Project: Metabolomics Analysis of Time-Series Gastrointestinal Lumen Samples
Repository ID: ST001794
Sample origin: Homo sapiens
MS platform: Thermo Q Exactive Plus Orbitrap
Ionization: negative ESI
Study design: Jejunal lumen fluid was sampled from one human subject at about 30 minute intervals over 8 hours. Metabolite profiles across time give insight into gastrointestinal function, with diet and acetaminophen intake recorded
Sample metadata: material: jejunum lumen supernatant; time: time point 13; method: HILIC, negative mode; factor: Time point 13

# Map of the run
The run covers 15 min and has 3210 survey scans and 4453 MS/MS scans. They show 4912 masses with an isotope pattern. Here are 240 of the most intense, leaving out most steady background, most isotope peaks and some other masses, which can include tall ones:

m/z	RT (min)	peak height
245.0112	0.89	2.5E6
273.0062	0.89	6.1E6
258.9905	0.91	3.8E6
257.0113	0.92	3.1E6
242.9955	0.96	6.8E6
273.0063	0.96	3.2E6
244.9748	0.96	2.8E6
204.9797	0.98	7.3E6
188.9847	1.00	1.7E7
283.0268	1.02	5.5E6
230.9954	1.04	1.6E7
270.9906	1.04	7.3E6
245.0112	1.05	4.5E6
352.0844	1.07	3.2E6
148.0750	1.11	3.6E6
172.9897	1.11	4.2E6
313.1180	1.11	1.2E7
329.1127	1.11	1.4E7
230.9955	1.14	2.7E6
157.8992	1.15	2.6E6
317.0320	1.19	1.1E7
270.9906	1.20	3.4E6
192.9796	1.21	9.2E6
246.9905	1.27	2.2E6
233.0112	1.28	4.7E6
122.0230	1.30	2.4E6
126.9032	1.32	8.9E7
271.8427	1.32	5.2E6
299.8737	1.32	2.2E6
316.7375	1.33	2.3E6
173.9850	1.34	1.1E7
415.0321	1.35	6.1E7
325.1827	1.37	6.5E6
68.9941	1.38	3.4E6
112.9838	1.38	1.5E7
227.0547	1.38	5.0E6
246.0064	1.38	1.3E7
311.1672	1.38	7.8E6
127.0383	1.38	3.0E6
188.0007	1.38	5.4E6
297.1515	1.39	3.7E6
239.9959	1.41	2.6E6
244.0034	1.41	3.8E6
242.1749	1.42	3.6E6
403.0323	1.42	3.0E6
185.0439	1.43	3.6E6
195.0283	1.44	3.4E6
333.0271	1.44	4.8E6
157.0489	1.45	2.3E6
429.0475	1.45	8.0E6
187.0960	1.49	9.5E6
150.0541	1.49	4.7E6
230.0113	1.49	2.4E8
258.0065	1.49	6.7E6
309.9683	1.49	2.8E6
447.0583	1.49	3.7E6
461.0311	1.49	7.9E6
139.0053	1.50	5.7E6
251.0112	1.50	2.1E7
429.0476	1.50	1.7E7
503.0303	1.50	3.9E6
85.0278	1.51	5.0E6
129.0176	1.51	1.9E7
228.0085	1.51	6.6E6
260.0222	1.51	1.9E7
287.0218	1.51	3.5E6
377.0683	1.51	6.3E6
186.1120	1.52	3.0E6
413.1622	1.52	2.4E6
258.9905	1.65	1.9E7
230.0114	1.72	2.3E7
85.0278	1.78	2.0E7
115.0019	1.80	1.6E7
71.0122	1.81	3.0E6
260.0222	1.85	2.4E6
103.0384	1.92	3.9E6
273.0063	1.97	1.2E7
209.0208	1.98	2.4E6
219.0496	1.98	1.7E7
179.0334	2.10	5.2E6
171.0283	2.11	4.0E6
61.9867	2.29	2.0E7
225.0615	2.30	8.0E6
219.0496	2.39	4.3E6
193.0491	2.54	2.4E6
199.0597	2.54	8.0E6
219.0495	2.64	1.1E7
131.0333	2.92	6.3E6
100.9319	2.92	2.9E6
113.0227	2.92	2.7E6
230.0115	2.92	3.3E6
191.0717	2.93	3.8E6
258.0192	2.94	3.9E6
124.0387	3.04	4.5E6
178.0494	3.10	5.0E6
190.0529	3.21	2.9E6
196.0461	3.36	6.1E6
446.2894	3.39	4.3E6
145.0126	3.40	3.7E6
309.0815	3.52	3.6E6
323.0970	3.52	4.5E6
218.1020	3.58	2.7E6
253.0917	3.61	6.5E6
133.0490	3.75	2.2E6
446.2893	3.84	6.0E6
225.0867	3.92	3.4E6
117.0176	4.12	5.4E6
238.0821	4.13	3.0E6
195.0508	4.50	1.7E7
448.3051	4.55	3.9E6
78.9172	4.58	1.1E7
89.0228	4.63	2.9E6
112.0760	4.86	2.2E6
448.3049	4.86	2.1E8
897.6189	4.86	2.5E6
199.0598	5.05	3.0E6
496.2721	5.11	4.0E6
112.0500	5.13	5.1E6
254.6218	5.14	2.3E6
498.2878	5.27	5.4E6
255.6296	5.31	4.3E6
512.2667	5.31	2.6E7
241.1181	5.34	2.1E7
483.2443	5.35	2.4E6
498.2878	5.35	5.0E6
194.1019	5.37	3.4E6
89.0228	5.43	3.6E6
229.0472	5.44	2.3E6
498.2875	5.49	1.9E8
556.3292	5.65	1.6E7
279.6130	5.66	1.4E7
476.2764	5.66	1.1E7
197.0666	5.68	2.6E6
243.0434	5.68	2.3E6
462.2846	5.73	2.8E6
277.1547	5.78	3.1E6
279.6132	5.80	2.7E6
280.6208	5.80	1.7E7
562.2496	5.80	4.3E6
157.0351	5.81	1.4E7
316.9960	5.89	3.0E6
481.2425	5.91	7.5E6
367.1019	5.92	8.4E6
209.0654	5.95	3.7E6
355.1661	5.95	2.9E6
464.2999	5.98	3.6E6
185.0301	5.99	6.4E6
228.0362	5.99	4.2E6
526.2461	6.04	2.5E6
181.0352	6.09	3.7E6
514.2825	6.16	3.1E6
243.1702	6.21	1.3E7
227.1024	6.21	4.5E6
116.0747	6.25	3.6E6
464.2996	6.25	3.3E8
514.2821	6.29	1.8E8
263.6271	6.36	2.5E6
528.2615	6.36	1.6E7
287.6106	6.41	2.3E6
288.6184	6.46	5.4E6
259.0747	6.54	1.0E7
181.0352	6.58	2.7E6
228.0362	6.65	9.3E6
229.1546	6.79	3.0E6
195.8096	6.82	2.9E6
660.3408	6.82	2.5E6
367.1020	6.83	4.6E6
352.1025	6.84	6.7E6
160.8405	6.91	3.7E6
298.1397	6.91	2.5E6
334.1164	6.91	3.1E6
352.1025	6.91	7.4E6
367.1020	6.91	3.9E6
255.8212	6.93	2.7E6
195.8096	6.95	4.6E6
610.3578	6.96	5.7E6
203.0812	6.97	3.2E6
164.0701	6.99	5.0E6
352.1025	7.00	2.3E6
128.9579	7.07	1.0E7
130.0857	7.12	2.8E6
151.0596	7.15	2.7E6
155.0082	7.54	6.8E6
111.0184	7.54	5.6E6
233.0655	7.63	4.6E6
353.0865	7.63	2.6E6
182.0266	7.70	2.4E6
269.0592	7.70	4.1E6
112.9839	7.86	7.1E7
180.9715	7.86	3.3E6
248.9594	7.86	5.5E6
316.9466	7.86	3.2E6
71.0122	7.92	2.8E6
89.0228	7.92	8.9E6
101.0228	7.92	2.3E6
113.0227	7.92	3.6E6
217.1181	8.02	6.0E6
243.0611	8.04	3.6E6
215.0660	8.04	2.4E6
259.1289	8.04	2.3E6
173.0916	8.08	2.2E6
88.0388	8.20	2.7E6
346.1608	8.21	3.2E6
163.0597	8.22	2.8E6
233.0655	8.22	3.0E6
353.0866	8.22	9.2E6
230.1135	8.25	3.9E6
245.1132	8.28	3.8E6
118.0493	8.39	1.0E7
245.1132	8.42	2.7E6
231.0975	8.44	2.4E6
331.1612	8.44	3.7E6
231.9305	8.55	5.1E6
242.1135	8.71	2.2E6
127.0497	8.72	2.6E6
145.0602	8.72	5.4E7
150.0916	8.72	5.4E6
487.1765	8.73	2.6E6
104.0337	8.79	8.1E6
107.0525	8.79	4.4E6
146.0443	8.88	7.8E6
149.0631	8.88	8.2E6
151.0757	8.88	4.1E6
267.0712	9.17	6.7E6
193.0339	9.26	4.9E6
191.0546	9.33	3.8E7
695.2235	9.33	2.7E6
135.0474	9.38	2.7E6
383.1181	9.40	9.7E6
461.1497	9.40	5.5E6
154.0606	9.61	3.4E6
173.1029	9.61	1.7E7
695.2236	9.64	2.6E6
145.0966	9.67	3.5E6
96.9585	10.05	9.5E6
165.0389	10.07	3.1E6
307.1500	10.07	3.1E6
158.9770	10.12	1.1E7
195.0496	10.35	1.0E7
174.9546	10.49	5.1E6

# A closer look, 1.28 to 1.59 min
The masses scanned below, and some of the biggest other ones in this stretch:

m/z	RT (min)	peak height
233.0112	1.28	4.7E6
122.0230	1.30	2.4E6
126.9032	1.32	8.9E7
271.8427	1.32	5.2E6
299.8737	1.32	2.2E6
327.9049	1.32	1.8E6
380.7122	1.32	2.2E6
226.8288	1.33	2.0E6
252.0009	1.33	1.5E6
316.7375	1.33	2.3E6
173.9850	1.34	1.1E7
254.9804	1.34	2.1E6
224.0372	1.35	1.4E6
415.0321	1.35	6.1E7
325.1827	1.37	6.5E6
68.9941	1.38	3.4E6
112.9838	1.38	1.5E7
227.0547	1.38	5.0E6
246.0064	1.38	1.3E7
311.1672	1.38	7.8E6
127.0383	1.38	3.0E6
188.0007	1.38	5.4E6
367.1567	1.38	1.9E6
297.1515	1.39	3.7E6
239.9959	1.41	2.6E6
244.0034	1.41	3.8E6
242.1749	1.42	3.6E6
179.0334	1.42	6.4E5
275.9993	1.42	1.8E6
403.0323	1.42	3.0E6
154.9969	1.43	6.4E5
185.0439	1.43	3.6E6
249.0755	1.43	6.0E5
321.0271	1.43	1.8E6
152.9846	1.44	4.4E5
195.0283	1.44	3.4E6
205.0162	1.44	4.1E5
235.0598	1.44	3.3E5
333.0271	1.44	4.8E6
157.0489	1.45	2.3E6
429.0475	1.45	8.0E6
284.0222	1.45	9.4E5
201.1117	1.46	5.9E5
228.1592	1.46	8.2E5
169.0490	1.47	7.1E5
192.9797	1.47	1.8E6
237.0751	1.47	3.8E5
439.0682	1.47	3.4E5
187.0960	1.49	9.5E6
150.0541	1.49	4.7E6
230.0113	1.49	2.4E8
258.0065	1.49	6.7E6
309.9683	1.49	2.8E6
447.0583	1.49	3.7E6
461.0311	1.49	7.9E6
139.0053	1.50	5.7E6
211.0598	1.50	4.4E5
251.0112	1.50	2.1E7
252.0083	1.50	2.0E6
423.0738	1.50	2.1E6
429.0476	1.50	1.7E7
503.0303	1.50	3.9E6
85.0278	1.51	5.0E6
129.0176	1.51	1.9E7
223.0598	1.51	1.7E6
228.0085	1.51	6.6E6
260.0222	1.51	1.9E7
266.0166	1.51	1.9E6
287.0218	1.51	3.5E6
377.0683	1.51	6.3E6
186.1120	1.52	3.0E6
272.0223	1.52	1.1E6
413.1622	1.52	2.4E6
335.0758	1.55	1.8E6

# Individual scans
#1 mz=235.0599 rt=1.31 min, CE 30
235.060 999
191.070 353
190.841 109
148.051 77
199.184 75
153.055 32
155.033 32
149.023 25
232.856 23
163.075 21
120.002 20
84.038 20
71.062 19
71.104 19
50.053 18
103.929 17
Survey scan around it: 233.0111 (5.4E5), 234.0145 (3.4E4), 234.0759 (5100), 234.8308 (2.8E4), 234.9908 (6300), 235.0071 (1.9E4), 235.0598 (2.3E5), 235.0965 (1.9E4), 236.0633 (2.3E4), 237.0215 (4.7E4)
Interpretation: Tentative composition C12H11O5-.
Peaks:
m/z 149.023 C8H5O3- (loss of C4H6O2)
m/z 153.055 C8H9O3- (loss of C4H2O2)
m/z 155.033 C7H7O4- (loss of C5H4O)
m/z 163.075 C10H11O2- (loss of C2O3)
m/z 191.070 C11H11O3- (loss of CO2)
m/z 235.060 C12H11O5- precursor

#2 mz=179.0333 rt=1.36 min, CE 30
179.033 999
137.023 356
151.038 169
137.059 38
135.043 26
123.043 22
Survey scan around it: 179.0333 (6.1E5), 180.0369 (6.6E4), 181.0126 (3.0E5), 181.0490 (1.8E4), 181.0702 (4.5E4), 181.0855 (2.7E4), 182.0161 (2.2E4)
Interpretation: Ion formula C9H7O4-; adduct and structure open.
Peaks:
m/z 123.043 C7H7O2- (loss of C2O2)
m/z 135.043 C8H7O2- (loss of CO2)
m/z 137.023 C7H5O3- (loss of C2H2O)
m/z 151.038 C8H7O3- (loss of CO)
m/z 179.033 C9H7O4- precursor

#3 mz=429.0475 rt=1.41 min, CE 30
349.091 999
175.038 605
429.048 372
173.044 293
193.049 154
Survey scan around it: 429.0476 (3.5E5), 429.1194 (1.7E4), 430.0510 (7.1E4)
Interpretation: C17H17O11S-; most likely C17H18O11S as [M-H]-. No structure assigned. Likely class: Cinnamic acids and derivatives.
Ranked candidates for C17H18O11S [M-H]-:
COc1cc(C=CC(=O)OC2CC3(O)CC(OC3=O)C2O)ccc1OS(=O)(=O)O (in silico) 0.13
COc1cc(C=CC(=O)OC2C(O)CC3(O)CC2OC3=O)ccc1OS(=O)(=O)O (in silico) 0.04
COc1cc(C=CC(=O)OC2CC(C(=O)O)=CC(O)C2OS(=O)(=O)O)ccc1O (in silico) 0.03
not listed 0.80
Peaks:
m/z 173.044 C7H9O5-
m/z 175.038 C10H7O3-
m/z 193.049 C10H9O4-
m/z 349.091 C17H17O8- (loss of SO3)
m/z 429.048 C17H17O11S- precursor

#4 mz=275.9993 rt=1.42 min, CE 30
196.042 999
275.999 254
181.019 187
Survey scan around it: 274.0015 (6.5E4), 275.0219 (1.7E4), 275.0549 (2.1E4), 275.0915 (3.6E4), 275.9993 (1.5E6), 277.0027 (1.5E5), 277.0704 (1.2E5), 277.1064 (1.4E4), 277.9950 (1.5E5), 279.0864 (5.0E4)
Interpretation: C9H10NO5S2-; most likely C9H11NO5S2 as [M-H]-. No structure assigned.
Ranked candidates for C9H11NO5S2 [M-H]-:
3-(methylthio)acetaminophen sulfate, CSc1cc(NC(C)=O)ccc1OS(=O)(=O)O 0.18
not listed 0.82
Peaks:
m/z 196.042 C9H10NO2S- (loss of SO3)
m/z 275.999 C9H10NO5S2- precursor

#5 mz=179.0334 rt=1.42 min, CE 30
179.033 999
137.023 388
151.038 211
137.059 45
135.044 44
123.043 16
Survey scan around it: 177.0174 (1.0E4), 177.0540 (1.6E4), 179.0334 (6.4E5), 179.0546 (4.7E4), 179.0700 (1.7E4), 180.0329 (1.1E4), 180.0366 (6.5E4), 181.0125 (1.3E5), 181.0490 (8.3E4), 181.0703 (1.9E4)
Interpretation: Ion formula C9H7O4-; adduct and structure open.
Peaks:
m/z 123.043 C7H7O2- (loss of C2O2)
m/z 135.044 C8H7O2- (loss of CO2)
m/z 137.023 C7H5O3- (loss of C2H2O)
m/z 151.038 C8H7O3- (loss of CO)
m/z 179.033 C9H7O4- precursor

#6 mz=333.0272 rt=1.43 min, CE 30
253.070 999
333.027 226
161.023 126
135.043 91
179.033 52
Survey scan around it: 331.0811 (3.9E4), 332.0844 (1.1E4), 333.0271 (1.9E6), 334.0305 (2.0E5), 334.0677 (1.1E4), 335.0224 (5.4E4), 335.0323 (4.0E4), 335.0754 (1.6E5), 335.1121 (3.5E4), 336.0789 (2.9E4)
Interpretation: C12H13O9S-; most likely C12H14O9S as [M-H]-. No structure assigned.
Ranked candidates for C12H14O9S [M-H]-:
O=C(C=Cc1ccc(O)c(O)c1)OCC(CO)OS(=O)(=O)O (in silico) 0.07
O=C(C=Cc1ccc(O)c(O)c1)OCC(O)COS(=O)(=O)O (in silico) 0.05
not listed 0.88
Peaks:
m/z 135.043 C8H7O2-
m/z 161.023 C9H5O3-
m/z 179.033 C9H7O4-
m/z 253.070 C12H13O6- (loss of SO3)
m/z 333.027 C12H13O9S- precursor

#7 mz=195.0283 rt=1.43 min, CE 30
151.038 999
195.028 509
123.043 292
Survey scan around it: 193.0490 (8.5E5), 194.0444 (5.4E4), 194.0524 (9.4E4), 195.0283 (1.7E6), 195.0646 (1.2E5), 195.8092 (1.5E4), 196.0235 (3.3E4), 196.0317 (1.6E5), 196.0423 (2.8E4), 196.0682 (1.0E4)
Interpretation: C9H7O5-; most likely C9H8O5 as [M-H]-. No structure assigned. Likely class: Benzene and substituted derivatives.
Peaks:
m/z 123.043 C7H7O2- (loss of C2O3)
m/z 151.038 C8H7O3- (loss of CO2)
m/z 195.028 C9H7O5- precursor

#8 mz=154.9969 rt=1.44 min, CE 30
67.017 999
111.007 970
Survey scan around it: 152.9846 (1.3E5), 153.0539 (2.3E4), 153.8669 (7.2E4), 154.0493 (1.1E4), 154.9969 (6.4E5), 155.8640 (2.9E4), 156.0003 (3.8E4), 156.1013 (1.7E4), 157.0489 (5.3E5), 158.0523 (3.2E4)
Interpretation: C6H3O5-; most likely C6H4O5 as [M-H]-. No structure assigned.
Ranked candidates for C6H4O5 [M-H]-:
2,5-Furandicarboxylic acid, O=C(O)c1ccc(C(=O)O)o1 0.47
2-(2,5-dioxofuran-3-yl)acetic acid, O=C(O)CC1=CC(=O)OC1=O 0.06
not listed 0.47
Peaks:
m/z 67.017 C4H3O- (loss of C2O4)
m/z 111.007 C5H3O3- (loss of CO2)

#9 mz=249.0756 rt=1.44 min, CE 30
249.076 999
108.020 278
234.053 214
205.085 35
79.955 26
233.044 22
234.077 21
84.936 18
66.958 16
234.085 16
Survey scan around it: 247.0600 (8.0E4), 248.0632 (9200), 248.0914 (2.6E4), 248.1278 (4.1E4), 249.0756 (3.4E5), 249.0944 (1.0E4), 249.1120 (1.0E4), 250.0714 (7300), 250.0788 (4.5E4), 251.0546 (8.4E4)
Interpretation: Ion formula C13H13O5-; adduct and structure open.
Peaks:
m/z 205.085 C12H13O3- (loss of CO2)
m/z 233.044 C12H9O5- (loss of CH4)
m/z 249.076 C13H13O5- precursor

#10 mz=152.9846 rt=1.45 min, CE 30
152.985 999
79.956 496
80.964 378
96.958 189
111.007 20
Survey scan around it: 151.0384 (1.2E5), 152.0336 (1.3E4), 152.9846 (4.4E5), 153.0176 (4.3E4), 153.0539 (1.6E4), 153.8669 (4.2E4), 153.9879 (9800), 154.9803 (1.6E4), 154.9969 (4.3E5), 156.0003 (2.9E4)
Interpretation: C3H5O5S-; most likely C3H6O5S as [M-H]-. No structure assigned.
Ranked candidates for C3H6O5S [M-H]-:
2-oxopropyl hydrogen sulfate, CC(=O)COS(=O)(=O)O 0.15
2-hydroxy-1-oxopropane-1-sulfonic acid, CC(O)C(=O)S(=O)(=O)O 0.14
ethoxy(oxo)methanesulfonic acid, CCOC(=O)S(=O)(=O)O 0.05
oxiran-2-ylmethyl hydrogen sulfate, O=S(=O)(O)OCC1CO1 0.04
not listed 0.62
Peaks:
m/z 80.964 HO3S- (loss of C3H4O2)
m/z 96.958 HO4S- (loss of C3H4O)
m/z 152.985 C3H5O5S- precursor

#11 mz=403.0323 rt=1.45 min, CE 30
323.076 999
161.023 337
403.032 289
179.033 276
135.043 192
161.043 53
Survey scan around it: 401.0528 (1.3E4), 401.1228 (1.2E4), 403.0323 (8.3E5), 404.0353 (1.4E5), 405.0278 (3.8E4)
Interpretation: Tentative composition C15H15O11S-.
Ranked candidates for C15H16O11S [M-H]-:
O=C(C=Cc1ccc(O)c(O)c1)OCC(O)C1CC(OS(=O)(=O)O)C(=O)O1 (in silico) 0.07
O=C(C=Cc1ccc(O)c(O)c1)OCC(OS(=O)(=O)O)C1CC(O)C(=O)O1 (in silico) 0.03
not listed 0.90
Peaks:
m/z 135.043 C8H7O2-
m/z 161.023 C9H5O3-
m/z 161.043 C6H9O5-
m/z 179.033 C9H7O4-
m/z 323.076 C15H15O8- (loss of SO3)
m/z 403.032 C15H15O11S- precursor

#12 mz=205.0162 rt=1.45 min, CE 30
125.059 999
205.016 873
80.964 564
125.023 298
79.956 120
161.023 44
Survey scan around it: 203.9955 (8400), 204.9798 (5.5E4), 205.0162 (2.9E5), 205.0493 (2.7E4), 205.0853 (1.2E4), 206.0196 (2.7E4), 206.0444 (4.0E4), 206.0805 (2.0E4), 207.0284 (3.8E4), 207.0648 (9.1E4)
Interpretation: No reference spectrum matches. Formula candidates: C7H9O5S- 0.83. The first would be C7H10O5S as [M-H]-. Assuming C7H9O5S-: assigned ions: 125.059 C7H9O2-, 125.023 C6H5O3-, 80.964 HO3S-. Mass differences fit SO3 to 125.059.

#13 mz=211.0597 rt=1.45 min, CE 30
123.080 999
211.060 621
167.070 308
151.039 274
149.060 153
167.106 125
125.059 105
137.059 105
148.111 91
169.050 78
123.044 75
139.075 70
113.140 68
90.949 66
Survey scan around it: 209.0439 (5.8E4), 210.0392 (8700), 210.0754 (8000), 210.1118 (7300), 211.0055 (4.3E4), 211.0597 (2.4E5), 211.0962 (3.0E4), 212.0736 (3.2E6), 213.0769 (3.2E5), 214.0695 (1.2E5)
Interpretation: Tentative composition C10H11O5-.
Peaks:
m/z 123.044 C7H7O2- (loss of C3H4O3)
m/z 123.080 C8H11O- (loss of C2O4)
m/z 125.059 C7H9O2- (loss of C3H2O3)
m/z 137.059 C8H9O2- (loss of C2H2O3)
m/z 139.075 C8H11O2- (loss of C2O3)
m/z 149.060 C9H9O2- (loss of CH2O3)
m/z 151.039 C8H7O3- (loss of C2H4O2)
m/z 167.070 C9H11O3- (loss of CO2)
m/z 169.050 C8H9O4- (loss of C2H2O)
m/z 211.060 C10H11O5- precursor

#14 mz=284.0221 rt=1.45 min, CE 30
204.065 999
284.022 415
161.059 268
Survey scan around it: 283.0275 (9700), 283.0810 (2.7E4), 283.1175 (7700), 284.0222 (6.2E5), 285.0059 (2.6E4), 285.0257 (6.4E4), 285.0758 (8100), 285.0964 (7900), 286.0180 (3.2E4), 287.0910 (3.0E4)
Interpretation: C11H10NO6S-; most likely C11H11NO6S as [M-H]-. No structure assigned.
Peaks:
m/z 161.059 C10H9O2-
m/z 204.065 C11H10NO3- (loss of SO3)
m/z 284.022 C11H10NO6S- precursor

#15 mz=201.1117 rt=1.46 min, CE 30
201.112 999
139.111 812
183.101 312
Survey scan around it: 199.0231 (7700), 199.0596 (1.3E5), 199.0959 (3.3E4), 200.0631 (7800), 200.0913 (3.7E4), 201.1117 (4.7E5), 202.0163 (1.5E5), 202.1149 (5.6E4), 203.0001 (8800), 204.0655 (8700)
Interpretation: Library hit: Sebacic acid; C10H18O4; [M-H]-; O=C(O)CCCCCCCCC(=O)O. Shorthand FA 10:1;O2. Regioisomers cannot be ruled out by MS2. Class: Lipids and lipid-like molecules / Fatty Acyls.
Peaks:
m/z 139.111 C9H15O- (loss of CH2O3)
m/z 183.101 C10H15O3- (loss of H2O)
m/z 201.112 C10H17O4- precursor

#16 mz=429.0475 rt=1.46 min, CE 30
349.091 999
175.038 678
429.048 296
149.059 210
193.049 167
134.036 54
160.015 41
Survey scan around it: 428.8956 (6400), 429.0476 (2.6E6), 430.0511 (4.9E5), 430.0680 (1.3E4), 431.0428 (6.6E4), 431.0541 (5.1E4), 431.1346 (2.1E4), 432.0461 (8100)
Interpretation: C17H17O11S-; most likely C17H18O11S as [M-H]-. No structure assigned. Likely class: Cinnamic acids and derivatives.
Ranked candidates for C17H18O11S [M-H]-:
COc1cc(C=CC(=O)OC2CC3(O)CC(OC3=O)C2O)ccc1OS(=O)(=O)O (in silico) 0.13
COc1cc(C=CC(=O)OC2C(O)CC3(O)CC2OC3=O)ccc1OS(=O)(=O)O (in silico) 0.04
COc1cc(C=CC(=O)OC2CC(C(=O)O)=CC(O)C2OS(=O)(=O)O)ccc1O (in silico) 0.03
not listed 0.80
Peaks:
m/z 149.059 C9H9O2-
m/z 175.038 C10H7O3-
m/z 193.049 C10H9O4-
m/z 349.091 C17H17O8- (loss of SO3)
m/z 429.048 C17H17O11S- precursor

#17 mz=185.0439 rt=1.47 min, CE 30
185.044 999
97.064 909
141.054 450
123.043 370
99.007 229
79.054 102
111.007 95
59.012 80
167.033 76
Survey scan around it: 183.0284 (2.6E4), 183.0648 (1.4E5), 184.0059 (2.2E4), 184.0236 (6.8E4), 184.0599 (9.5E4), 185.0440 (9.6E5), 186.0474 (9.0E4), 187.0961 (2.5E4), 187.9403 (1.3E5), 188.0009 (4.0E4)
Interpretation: Ion formula C8H9O5-; adduct and structure open.
Peaks:
m/z 59.012 C2H3O2-
m/z 79.054 C6H7-
m/z 97.064 C6H9O- (loss of C2O4)
m/z 99.007 C4H3O3- (loss of C4H6O2)
m/z 111.007 C5H3O3- (loss of C3H6O2)
m/z 123.043 C7H7O2- (loss of CH2O3)
m/z 141.054 C7H9O3- (loss of CO2)
m/z 167.033 C8H7O4- (loss of H2O)
m/z 185.044 C8H9O5- precursor

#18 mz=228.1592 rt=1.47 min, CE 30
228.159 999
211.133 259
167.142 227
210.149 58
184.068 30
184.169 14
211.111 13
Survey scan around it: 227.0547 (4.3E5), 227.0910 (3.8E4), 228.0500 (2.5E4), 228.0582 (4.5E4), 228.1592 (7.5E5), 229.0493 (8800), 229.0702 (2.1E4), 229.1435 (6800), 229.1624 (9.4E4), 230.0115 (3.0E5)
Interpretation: C12H22NO3-; most likely C12H23NO3 as [M-H]-. No structure assigned. Likely class: Fatty Acyls.
Ranked candidates for C12H23NO3 [M-H]-:
12-amino-12-oxododecanoic acid, NC(=O)CCCCCCCCCCC(=O)O (in silico) 0.12
not listed 0.88
Peaks:
m/z 167.142 C11H19O- (loss of CH3NO2)
m/z 184.169 C11H22NO- (loss of CO2)
m/z 210.149 C12H20NO2- (loss of H2O)
m/z 211.133 C12H19O3- (loss of NH3)
m/z 228.159 C12H22NO3- precursor

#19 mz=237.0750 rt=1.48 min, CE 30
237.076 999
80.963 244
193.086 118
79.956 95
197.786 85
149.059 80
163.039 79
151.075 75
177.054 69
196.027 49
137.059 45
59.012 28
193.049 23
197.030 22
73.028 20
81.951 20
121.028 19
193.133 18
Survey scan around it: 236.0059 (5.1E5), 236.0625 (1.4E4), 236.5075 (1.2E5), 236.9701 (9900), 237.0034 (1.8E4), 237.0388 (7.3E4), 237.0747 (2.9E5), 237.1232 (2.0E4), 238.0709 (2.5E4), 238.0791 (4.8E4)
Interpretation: Ion formula C12H13O5-; adduct and structure open.
Peaks:
m/z 59.012 C2H3O2-
m/z 73.028 C3H5O2-
m/z 121.028 C7H5O2-
m/z 137.059 C8H9O2-
m/z 149.059 C9H9O2- (loss of C3H4O3)
m/z 151.075 C9H11O2- (loss of C3H2O3)
m/z 163.039 C9H7O3- (loss of C3H6O2)
m/z 177.054 C10H9O3- (loss of C2H4O2)
m/z 193.049 C10H9O4- (loss of C2H4O)
m/z 193.086 C11H13O3- (loss of CO2)
m/z 237.076 C12H13O5- precursor

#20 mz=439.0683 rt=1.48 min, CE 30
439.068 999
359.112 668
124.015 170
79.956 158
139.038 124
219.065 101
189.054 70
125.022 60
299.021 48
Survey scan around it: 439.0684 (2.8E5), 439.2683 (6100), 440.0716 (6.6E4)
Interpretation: Ion formula C19H19O10S-; adduct and structure open. Another ion of the same compound would help confirm this.
Peaks:
m/z 125.022 C6H5O3-
m/z 139.038 C7H7O3-
m/z 189.054 C11H9O3-
m/z 219.065 C12H11O4-
m/z 299.021 C12H11O7S-
m/z 359.112 C19H19O7- (loss of SO3)
m/z 439.068 C19H19O10S- precursor

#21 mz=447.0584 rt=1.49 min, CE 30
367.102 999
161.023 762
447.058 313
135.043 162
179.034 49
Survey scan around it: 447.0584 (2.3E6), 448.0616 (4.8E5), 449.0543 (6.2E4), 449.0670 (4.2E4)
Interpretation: C17H19O12S-; most likely C17H20O12S as [M-H]-. No structure assigned.
Peaks:
m/z 135.043 C8H7O2-
m/z 161.023 C9H5O3-
m/z 179.034 C9H7O4-
m/z 367.102 C17H19O9- (loss of SO3)
m/z 447.058 C17H19O12S- precursor

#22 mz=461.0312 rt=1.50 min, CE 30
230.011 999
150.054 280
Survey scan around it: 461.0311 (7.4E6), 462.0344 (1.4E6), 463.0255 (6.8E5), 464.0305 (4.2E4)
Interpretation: Ion formula C16H17N2O10S2-; adduct and structure open.
Peaks:
m/z 150.054 C8H8NO2-

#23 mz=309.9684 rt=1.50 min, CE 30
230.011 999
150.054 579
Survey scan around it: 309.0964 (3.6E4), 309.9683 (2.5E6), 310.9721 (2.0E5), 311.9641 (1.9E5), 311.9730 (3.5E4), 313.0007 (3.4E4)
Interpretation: C8H8NO8S2-; most likely C8H9NO8S2 as [M-H]-. No structure assigned.
Peaks:
m/z 150.054 C8H8NO2-
m/z 230.011 C8H8NO5S- (loss of SO3)

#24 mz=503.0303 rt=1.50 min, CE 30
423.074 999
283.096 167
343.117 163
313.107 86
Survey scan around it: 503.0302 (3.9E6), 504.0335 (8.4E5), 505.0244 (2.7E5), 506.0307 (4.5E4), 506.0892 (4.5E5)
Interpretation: Ion formula C19H19O12S2-; adduct and structure open.
Peaks:
m/z 313.107 C18H17O5-
m/z 423.074 C19H19O9S- (loss of SO3)

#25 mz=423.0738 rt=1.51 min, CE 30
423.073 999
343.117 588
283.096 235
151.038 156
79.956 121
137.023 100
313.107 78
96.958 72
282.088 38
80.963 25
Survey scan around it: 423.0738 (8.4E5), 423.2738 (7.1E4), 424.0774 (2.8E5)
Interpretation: Elutes with scan 24, whose fragments include this mass, so it may be a piece formed before the scan. Going by this scan only: Ion formula C19H19O9S-; adduct and structure open.
Peaks:
m/z 80.963 HO3S-
m/z 96.958 HO4S-
m/z 137.023 C7H5O3-
m/z 151.038 C8H7O3-
m/z 313.107 C18H17O5-
m/z 343.117 C19H19O6- (loss of SO3)
m/z 423.073 C19H19O9S- precursor

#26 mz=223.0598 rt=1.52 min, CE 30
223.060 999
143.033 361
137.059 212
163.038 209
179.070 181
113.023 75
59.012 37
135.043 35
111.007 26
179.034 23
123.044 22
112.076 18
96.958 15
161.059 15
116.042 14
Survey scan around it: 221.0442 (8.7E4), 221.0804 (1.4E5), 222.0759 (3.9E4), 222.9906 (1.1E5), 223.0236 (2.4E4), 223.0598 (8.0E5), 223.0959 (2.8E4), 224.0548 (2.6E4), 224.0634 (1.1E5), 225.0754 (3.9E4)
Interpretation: Ion formula C11H11O5-; adduct and structure open.
Peaks:
m/z 59.012 C2H3O2-
m/z 111.007 C5H3O3-
m/z 113.023 C5H5O3-
m/z 123.044 C7H7O2-
m/z 135.043 C8H7O2- (loss of C3H4O3)
m/z 137.059 C8H9O2- (loss of C3H2O3)
m/z 143.033 C6H7O4- (loss of C5H4O)
m/z 161.059 C10H9O2- (loss of CH2O3)
m/z 163.038 C9H7O3- (loss of C2H4O2)
m/z 179.034 C9H7O4- (loss of C2H4O)
m/z 179.070 C10H11O3- (loss of CO2)
m/z 223.060 C11H11O5- precursor

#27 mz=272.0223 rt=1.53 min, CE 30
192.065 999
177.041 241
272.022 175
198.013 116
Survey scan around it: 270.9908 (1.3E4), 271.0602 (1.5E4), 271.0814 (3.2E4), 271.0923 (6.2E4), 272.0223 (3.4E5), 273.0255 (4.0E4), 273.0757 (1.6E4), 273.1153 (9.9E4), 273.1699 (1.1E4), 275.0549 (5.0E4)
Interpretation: C10H10NO6S-; most likely C10H11NO6S as [M-H]-. No structure assigned.
Ranked candidates for C10H11NO6S [M-H]-:
COc1cc(C=CC(=O)NS(=O)(=O)O)ccc1O (in silico) 0.15
not listed 0.85
Peaks:
m/z 192.065 C10H10NO3- (loss of SO3)
m/z 272.022 C10H10NO6S- precursor

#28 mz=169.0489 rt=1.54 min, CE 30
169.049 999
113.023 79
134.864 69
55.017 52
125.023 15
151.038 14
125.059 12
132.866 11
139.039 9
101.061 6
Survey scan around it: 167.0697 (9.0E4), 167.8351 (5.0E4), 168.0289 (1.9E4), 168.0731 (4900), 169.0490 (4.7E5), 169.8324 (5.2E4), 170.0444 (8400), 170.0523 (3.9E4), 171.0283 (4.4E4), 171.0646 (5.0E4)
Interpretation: Tentative composition C8H9O4-.
Peaks:
m/z 55.017 C3H3O-
m/z 113.023 C5H5O3- (loss of C3H4O)
m/z 125.023 C6H5O3- (loss of C2H4O)
m/z 125.059 C7H9O2- (loss of CO2)
m/z 139.039 C7H7O3- (loss of CH2O)
m/z 151.038 C8H7O3- (loss of H2O)
m/z 169.049 C8H9O4- precursor

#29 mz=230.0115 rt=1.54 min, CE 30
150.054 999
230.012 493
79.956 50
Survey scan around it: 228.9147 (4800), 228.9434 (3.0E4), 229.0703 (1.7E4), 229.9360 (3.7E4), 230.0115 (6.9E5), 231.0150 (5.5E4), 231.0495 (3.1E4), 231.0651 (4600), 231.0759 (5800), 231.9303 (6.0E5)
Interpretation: C8H8NO5S-; most likely C8H9NO5S as [M-H]-. No structure assigned.
Ranked candidates for C8H9NO5S [M-H]-:
Paracetamol sulfate, CC(=O)Nc1ccc(OS(=O)(=O)O)cc1 0.34
Benzeneacetamide-4-O-sulphate, NC(=O)Cc1ccc(OS(=O)(=O)O)cc1 0.06
(4-methoxycarbonylphenyl)sulfamic acid, COC(=O)c1ccc(NS(=O)(=O)O)cc1 0.05
not listed 0.55
Peaks:
m/z 150.054 C8H8NO2- (loss of SO3)
m/z 230.012 C8H8NO5S- precursor

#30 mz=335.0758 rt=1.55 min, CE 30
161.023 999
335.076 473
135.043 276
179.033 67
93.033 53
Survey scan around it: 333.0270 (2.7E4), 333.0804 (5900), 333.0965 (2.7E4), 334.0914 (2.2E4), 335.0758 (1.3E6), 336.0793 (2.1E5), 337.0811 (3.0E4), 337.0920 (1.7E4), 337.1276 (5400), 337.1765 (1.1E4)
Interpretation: Tentative composition C16H15O8-.
Peaks:
m/z 93.033 C6H5O-
m/z 135.043 C8H7O2-
m/z 161.023 C9H5O3-
m/z 179.033 C9H7O4-
m/z 335.076 C16H15O8- precursor

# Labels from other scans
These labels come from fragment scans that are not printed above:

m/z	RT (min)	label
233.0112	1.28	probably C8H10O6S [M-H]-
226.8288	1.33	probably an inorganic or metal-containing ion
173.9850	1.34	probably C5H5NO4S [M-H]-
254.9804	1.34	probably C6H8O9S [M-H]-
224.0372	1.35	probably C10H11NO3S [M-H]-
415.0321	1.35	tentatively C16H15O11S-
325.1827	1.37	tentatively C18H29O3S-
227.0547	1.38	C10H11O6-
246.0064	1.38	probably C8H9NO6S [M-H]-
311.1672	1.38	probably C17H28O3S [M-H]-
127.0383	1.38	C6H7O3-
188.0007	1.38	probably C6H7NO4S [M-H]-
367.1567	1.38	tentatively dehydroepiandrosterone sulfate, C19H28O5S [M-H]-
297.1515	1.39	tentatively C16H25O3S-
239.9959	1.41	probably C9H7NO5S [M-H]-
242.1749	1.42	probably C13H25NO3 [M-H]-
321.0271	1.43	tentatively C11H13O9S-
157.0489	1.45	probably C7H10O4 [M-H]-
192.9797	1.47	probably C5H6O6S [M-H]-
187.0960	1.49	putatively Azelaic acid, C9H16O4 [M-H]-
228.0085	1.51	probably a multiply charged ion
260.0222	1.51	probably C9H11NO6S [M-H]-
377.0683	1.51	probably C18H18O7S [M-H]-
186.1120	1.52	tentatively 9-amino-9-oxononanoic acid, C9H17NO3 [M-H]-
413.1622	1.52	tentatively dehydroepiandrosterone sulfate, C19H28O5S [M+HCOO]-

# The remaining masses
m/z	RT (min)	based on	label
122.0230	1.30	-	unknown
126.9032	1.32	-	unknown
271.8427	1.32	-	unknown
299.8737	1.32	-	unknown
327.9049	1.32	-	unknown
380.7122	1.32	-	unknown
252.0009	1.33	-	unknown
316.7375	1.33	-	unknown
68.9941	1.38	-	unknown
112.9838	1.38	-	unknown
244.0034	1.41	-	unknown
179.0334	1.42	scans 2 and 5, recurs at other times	C9H7O4- (perhaps background, or a peak's tail)
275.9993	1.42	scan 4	probably C9H11NO5S2 [M-H]-
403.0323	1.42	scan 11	tentatively C15H15O11S-
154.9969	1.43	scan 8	probably C6H4O5 [M-H]-
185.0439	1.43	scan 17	C8H9O5-
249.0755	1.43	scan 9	C13H13O5-
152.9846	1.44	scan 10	probably C3H6O5S [M-H]-
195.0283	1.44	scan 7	probably C9H8O5 [M-H]-
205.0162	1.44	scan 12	unknown
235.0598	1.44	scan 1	tentatively C12H11O5-
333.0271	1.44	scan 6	probably C12H14O9S [M-H]-
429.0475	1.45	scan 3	probably C17H18O11S [M-H]-
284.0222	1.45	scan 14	probably C11H11NO6S [M-H]-
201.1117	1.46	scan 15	putatively Sebacic acid, C10H18O4 [M-H]-
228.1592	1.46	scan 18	probably C12H23NO3 [M-H]-
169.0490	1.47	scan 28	tentatively C8H9O4-
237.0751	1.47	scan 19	C12H13O5-
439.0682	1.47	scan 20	probably C19H19O10S-
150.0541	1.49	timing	probably an in-source fragment of the molecule that gives 230.0113 (C8H9NO5S)
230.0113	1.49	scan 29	probably C8H9NO5S [M-H]-
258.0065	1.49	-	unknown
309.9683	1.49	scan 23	probably C8H9NO8S2 [M-H]-
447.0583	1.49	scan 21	probably C17H20O12S [M-H]-
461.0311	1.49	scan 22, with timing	probably [2M-H]- of the molecule that gives 230.0113 (C8H9NO5S)
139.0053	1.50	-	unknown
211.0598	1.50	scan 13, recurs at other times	tentatively C10H11O5- (perhaps background, or a peak's tail)
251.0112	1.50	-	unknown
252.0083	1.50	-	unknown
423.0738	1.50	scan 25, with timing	probably [M+HCOO]- of the molecule that gives 377.0683 (C18H18O7S)
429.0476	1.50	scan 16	probably C17H18O11S [M-H]-
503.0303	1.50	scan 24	C19H19O12S2-
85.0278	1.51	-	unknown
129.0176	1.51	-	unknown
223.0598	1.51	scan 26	C11H11O5-
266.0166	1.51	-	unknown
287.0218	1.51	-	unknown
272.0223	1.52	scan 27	probably C10H11NO6S [M-H]-
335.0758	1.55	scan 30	tentatively C16H15O8-

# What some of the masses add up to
- At 1.49 min, 3 masses probably come from one molecule, C8H9NO5S: 230.0113 [M-H]-, 461.0311 [2M-H]- and 150.0541 fragment.
- At 1.51 min, 2 masses probably come from one molecule, C18H18O7S: 377.0683 [M-H]- and 423.0738 [M+HCOO]-.